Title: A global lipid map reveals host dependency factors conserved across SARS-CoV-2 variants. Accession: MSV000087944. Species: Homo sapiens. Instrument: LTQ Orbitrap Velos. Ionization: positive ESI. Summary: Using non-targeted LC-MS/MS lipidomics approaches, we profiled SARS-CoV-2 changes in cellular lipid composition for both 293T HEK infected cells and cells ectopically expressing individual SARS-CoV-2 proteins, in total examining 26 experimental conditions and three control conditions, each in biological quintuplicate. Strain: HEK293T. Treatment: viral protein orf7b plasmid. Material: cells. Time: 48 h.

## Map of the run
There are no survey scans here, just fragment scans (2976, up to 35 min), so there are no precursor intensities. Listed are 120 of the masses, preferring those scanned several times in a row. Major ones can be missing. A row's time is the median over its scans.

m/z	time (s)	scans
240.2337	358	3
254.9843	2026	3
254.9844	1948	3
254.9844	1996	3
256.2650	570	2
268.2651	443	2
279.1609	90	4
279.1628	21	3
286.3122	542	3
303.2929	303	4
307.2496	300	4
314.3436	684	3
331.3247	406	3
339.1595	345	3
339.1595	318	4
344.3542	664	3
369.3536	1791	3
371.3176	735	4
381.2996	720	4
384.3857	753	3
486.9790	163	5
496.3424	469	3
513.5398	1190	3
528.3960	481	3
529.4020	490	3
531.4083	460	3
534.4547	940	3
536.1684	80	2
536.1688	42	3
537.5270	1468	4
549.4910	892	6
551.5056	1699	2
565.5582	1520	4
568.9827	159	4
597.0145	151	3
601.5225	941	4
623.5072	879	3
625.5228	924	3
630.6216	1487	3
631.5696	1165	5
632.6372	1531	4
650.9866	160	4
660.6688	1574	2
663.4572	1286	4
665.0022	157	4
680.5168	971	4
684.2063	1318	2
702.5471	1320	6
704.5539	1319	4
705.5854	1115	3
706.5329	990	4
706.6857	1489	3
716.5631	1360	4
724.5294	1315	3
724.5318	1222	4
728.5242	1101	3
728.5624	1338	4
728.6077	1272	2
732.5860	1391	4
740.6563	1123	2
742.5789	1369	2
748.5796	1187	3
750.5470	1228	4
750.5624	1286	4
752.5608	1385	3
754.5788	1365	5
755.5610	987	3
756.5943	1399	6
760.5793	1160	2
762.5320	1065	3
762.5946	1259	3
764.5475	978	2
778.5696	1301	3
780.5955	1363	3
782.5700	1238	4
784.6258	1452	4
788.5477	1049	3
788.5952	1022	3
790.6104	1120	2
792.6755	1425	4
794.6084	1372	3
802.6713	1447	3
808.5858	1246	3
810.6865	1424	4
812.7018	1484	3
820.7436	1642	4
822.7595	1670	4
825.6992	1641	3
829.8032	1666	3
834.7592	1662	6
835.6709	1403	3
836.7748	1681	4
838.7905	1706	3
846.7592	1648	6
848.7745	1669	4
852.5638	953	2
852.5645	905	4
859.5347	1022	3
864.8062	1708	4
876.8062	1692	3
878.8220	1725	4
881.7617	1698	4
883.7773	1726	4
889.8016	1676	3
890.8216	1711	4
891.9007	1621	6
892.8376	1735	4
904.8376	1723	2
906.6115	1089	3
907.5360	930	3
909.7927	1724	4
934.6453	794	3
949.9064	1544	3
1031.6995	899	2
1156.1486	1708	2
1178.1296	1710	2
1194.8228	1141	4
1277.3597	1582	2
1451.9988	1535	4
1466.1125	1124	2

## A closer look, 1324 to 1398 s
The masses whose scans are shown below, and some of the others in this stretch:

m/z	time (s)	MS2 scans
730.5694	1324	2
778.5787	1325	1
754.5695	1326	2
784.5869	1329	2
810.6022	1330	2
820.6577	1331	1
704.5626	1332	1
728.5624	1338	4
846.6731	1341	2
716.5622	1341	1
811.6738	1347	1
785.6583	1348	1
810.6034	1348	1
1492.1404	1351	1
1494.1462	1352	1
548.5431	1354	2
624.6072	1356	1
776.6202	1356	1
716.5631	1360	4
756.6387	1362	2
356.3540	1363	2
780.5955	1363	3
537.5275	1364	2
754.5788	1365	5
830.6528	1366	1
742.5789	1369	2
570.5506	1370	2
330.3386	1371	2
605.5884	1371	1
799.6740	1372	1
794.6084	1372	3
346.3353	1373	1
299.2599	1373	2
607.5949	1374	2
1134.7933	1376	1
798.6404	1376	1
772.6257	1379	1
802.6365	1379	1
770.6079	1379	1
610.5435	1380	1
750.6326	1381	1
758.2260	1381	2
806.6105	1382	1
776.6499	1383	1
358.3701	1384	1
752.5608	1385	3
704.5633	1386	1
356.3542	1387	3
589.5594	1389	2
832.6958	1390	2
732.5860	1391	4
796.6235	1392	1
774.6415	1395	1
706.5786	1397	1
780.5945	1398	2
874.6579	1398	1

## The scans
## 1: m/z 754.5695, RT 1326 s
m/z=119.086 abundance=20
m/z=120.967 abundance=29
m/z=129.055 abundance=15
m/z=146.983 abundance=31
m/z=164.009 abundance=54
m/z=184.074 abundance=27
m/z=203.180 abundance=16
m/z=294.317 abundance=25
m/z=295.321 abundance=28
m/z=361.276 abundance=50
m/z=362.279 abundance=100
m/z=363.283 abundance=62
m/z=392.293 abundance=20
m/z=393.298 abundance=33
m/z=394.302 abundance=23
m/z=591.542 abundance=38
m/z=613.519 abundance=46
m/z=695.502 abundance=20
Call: Fragments with one fitting formula: 129.055 C6H9O3+, 119.086 C9H11+.

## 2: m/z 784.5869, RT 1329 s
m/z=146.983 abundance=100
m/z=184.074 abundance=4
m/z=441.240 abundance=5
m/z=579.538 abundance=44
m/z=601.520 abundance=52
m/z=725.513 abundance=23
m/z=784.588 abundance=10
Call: Best ion formula, uncertain: C42H84NNaO8P+.
Peaks: 146.983 = C2H5NaO4P+; 441.240 = C21H39NaO6P+; 579.538 = C37H71O4+; 601.520 = C37H70NaO4+; 725.513 = C39H75NaO8P+; 784.588 = C42H84NNaO8P+ precursor

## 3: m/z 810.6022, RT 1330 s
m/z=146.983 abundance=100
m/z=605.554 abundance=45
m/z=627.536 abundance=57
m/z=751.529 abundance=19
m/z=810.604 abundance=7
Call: The ion is C44H86NNaO8P+. A better scan would help confirm this.
Peaks: 146.983 = C2H5NaO4P+; 605.554 = C39H73O4+; 627.536 = C39H72NaO4+; 751.529 = C41H77NaO8P+; 810.604 = C44H86NNaO8P+ precursor

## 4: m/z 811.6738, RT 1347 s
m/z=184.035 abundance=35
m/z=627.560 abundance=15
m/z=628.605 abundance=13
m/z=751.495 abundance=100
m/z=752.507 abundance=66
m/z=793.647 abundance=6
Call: Best ion formula, uncertain: C47H92N2O6P+. A better scan would help confirm this. Some main peaks are unassigned, so the spectrum may be mixed.

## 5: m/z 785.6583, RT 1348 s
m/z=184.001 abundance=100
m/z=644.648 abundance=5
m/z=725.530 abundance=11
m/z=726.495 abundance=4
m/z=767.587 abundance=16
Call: Likely the lipid SM 40:2;O2 (C45H89N2O6P, [M+H]+).
Peaks: 184.001 = C3H7NO6P+

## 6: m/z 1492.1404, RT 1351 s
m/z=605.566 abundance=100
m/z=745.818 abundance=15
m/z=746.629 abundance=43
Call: Best ion formula, uncertain: C82H161N2O16P2+. This ion alone may not settle the call. Some main peaks are unassigned, so the spectrum may be mixed.

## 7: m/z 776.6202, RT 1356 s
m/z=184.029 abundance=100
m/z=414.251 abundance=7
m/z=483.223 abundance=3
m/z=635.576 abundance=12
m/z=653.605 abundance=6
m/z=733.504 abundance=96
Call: Best ion formula, uncertain: C43H87NO8P+. A better scan would help confirm this.
Peaks: 184.029 = C8H9O3P+•; 635.576 = C37H80O5P+; 653.605 = C41H82O3P+

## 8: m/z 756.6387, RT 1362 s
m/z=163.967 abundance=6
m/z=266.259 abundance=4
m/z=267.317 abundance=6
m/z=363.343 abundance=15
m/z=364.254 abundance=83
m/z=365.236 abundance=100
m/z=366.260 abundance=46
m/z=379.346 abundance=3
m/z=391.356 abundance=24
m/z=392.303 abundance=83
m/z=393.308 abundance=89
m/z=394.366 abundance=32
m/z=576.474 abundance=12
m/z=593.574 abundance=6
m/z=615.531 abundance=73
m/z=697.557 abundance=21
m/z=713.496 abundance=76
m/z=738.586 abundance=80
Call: Best ion formula, uncertain: C44H86NO8+. This ion alone may not settle the call.

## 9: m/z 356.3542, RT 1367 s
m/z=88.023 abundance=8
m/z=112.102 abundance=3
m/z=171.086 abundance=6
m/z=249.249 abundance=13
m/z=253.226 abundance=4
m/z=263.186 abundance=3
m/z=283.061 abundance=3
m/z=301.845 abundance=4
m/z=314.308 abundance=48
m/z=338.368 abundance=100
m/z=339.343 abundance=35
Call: The ion is C22H46NO2+. Some main peaks are unassigned, so the spectrum may be mixed.

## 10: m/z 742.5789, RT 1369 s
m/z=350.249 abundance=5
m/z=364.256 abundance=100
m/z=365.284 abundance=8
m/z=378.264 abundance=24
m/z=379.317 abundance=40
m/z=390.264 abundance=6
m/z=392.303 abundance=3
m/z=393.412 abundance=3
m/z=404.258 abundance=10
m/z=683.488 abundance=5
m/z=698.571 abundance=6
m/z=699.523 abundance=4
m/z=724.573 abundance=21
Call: Best ion formula, uncertain: C42H81NO7P+. Some main peaks are unassigned, so the spectrum may be mixed.

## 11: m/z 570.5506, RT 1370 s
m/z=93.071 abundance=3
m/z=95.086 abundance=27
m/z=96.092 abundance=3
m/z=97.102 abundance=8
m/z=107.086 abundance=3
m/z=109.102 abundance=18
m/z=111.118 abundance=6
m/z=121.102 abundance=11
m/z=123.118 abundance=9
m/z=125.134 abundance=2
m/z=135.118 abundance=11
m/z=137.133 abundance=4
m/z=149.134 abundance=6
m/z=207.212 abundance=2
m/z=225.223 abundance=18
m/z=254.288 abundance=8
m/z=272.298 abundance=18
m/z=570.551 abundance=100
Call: Best ion formula, uncertain: C35H72NO4+. A better scan would help confirm this.
Peaks: 93.071 = C7H9+; 95.086 = C7H11+; 97.102 = C7H13+; 107.086 = C8H11+; 109.102 = C8H13+; 111.118 = C8H15+; 121.102 = C9H13+; 123.118 = C9H15+; 125.134 = C9H17+; 135.118 = C10H15+; 137.133 = C10H17+; 149.134 = C11H17+; 207.212 = C15H27+; 225.223 = C15H29O+; 570.551 = C35H72NO4+ precursor

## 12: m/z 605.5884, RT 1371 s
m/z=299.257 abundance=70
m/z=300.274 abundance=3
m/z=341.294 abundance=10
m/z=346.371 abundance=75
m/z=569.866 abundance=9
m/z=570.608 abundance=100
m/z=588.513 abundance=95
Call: Likely inorganic or metal-containing ion. A better scan would help confirm this.

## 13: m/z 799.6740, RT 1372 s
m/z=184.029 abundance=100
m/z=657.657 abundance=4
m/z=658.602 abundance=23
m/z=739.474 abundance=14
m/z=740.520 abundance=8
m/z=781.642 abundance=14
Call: C46H92N2O6P+; most likely C46H91N2O6P as [M+H]+. No structure assigned. A better scan would help confirm this.
Peaks: 657.657 = C45H85O2+

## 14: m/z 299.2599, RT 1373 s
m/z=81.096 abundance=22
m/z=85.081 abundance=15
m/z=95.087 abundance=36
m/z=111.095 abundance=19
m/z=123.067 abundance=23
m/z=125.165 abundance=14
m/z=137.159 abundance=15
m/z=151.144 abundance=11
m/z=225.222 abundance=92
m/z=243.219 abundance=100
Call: Best ion formula, uncertain: C18H35O3+. Some main peaks are unassigned, so the spectrum may be mixed.

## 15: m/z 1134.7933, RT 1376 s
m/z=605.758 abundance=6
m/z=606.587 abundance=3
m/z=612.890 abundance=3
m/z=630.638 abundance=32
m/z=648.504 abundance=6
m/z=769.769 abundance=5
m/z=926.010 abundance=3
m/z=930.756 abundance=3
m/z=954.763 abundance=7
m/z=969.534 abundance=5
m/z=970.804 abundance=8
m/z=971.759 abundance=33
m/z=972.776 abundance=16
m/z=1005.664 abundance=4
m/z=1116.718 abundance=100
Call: Best ion formula, uncertain: C60H112NO18+. A better scan would help confirm this.

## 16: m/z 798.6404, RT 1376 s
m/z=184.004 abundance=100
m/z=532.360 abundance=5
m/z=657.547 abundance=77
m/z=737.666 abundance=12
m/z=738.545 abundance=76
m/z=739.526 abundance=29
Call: Best ion formula, uncertain: C46H89NO7P+. A better scan would help confirm this.

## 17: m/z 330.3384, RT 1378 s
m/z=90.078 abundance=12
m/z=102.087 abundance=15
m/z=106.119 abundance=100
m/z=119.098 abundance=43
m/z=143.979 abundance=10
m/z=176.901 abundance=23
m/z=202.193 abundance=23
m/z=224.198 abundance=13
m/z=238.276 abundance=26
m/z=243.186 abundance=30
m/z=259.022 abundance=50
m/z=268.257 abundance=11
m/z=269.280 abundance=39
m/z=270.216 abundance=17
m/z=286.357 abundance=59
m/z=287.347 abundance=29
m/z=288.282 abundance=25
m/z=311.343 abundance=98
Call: Best ion formula, uncertain: C20H44NO2+. Some main peaks are unassigned, so the spectrum may be mixed.

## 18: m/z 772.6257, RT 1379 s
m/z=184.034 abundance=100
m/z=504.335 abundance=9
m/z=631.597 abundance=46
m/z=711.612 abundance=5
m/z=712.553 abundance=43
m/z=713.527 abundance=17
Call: Best ion formula, uncertain: C44H87NO7P+. Some main peaks are unassigned, so the spectrum may be mixed.

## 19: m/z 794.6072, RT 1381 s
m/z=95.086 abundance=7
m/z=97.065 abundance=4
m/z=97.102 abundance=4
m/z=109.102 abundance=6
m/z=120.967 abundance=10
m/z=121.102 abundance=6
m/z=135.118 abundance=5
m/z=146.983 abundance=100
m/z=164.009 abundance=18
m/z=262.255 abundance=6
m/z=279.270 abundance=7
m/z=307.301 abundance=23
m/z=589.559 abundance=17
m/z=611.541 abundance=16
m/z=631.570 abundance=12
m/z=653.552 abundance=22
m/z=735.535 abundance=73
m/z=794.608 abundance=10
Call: Tentatively the lipid PC O-36:2 (C44H86NO7P, [M+Na]+).
Peaks: 95.086 = C7H11+; 97.065 = C6H9O+; 97.102 = C7H13+; 109.102 = C8H13+; 121.102 = C9H13+; 135.118 = C10H15+; 146.983 = C2H5NaO4P+; 164.009 = C2H8NNaO4P+; 262.255 = C18H32N+; 279.270 = C19H35O+; 307.301 = C21H39O+; 589.559 = C39H73O3+; 611.541 = C39H72NaO3+; 631.570 = C41H75O4+; 735.535 = C41H77NaO7P+; 794.608 = C44H86NNaO7P+ precursor

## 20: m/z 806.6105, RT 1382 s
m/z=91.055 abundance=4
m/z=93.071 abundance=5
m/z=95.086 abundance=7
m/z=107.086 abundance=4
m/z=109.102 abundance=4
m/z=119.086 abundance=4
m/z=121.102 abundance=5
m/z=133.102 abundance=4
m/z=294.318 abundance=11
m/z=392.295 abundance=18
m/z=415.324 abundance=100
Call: The ion is C47H85NO7P+.
Peaks: 91.055 = C7H7+; 93.071 = C7H9+; 95.086 = C7H11+; 107.086 = C8H11+; 119.086 = C9H11+; 121.102 = C9H13+; 133.102 = C10H13+; 294.318 = C20H40N+; 392.295 = C20H43NO4P+; 415.324 = C27H43O3+

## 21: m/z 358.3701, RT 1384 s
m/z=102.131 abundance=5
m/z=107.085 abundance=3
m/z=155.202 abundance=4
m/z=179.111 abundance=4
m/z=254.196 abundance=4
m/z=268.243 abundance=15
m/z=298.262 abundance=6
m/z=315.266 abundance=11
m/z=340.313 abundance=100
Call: Best ion formula, uncertain: C22H48NO2+.

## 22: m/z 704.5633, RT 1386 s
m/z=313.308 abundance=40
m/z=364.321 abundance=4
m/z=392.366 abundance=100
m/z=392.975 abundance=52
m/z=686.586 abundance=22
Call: Best ion formula, uncertain: C39H79NO7P+. A better scan would help confirm this.

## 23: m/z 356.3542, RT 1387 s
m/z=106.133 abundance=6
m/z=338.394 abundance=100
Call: The ion is C22H46NO2+. Some main peaks are unassigned, so the spectrum may be mixed.

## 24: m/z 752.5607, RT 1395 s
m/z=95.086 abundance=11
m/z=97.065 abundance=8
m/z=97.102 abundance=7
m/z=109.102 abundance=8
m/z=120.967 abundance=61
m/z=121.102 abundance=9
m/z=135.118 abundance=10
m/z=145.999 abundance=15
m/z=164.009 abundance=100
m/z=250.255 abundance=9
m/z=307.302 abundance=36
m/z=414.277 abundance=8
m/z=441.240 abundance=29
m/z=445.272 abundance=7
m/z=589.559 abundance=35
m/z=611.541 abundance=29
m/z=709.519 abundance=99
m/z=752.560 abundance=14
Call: C41H80NNaO7P+; most likely C41H80NO7P as [M+Na]+. No structure assigned. A better scan would help confirm this.
Peaks: 95.086 = C7H11+; 97.065 = C6H9O+; 97.102 = C7H13+; 109.102 = C8H13+; 121.102 = C9H13+; 135.118 = C10H15+; 145.999 = C2H6NNaO3P+; 164.009 = C2H8NNaO4P+; 250.255 = C17H32N+; 307.302 = C21H39O+; 414.277 = C20H42NNaO4P+; 441.240 = C21H39NaO6P+; 445.272 = C21H43NaO6P+; 589.559 = C39H73O3+; 611.541 = C39H72NaO3+; 709.519 = C39H75NaO7P+; 752.560 = C41H80NNaO7P+ precursor

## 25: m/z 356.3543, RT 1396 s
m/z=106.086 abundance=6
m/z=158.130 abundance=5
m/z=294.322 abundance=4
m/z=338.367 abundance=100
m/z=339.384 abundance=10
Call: Best ion formula, uncertain: C22H46NO2+. Some main peaks are unassigned, so the spectrum may be mixed.

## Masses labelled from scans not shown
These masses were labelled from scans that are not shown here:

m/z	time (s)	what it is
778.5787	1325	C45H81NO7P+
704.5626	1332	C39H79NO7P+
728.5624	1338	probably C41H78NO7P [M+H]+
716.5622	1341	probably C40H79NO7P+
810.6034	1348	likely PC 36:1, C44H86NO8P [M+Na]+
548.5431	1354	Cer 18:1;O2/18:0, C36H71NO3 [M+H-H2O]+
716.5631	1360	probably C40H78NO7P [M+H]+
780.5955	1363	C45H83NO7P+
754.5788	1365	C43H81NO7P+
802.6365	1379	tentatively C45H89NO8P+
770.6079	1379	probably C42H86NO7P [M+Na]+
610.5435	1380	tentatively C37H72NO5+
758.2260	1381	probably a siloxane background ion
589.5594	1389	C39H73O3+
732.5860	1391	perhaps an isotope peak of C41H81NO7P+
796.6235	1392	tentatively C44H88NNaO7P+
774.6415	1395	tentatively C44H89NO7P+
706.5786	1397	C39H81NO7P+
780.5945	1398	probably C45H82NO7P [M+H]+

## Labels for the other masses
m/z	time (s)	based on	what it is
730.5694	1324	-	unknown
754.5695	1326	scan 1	unknown
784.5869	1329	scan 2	tentatively C42H84NNaO8P+
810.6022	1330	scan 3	probably C44H86NNaO8P+
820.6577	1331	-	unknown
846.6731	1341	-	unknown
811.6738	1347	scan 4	tentatively C47H92N2O6P+ (the spectrum may be mixed)
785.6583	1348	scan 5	likely SM 40:2;O2, C45H89N2O6P [M+H]+
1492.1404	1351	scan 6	tentatively C82H161N2O16P2+ (the spectrum may be mixed)
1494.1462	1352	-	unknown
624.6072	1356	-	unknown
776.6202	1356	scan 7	tentatively C43H87NO8P+
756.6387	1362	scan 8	tentatively C44H86NO8+
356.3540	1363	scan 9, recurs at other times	probably C22H46NO2+ (the spectrum may be mixed) (perhaps background, or a peak's tail)
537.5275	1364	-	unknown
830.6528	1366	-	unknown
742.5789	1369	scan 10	tentatively C42H81NO7P+ (the spectrum may be mixed)
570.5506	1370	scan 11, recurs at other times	tentatively C35H72NO4+ (perhaps background, or a peak's tail)
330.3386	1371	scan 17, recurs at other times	tentatively C20H44NO2+ (the spectrum may be mixed) (perhaps background, or a peak's tail)
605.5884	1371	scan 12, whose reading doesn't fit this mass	unknown
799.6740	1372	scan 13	probably C46H91N2O6P [M+H]+
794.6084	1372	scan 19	tentatively PC O-36:2, C44H86NO7P [M+Na]+
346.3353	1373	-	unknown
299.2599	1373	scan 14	tentatively C18H35O3+ (the spectrum may be mixed)
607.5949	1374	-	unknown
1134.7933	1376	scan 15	tentatively C60H112NO18+
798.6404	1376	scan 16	tentatively C46H89NO7P+
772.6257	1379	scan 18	tentatively C44H87NO7P+ (the spectrum may be mixed)
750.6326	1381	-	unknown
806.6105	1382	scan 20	C47H85NO7P+
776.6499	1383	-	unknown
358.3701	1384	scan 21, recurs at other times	tentatively C22H48NO2+ (perhaps background, or a peak's tail)
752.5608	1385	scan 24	probably C41H80NO7P [M+Na]+
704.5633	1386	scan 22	tentatively C39H79NO7P+
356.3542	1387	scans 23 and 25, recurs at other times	probably C22H46NO2+ (the spectrum may be mixed) (perhaps background, or a peak's tail)
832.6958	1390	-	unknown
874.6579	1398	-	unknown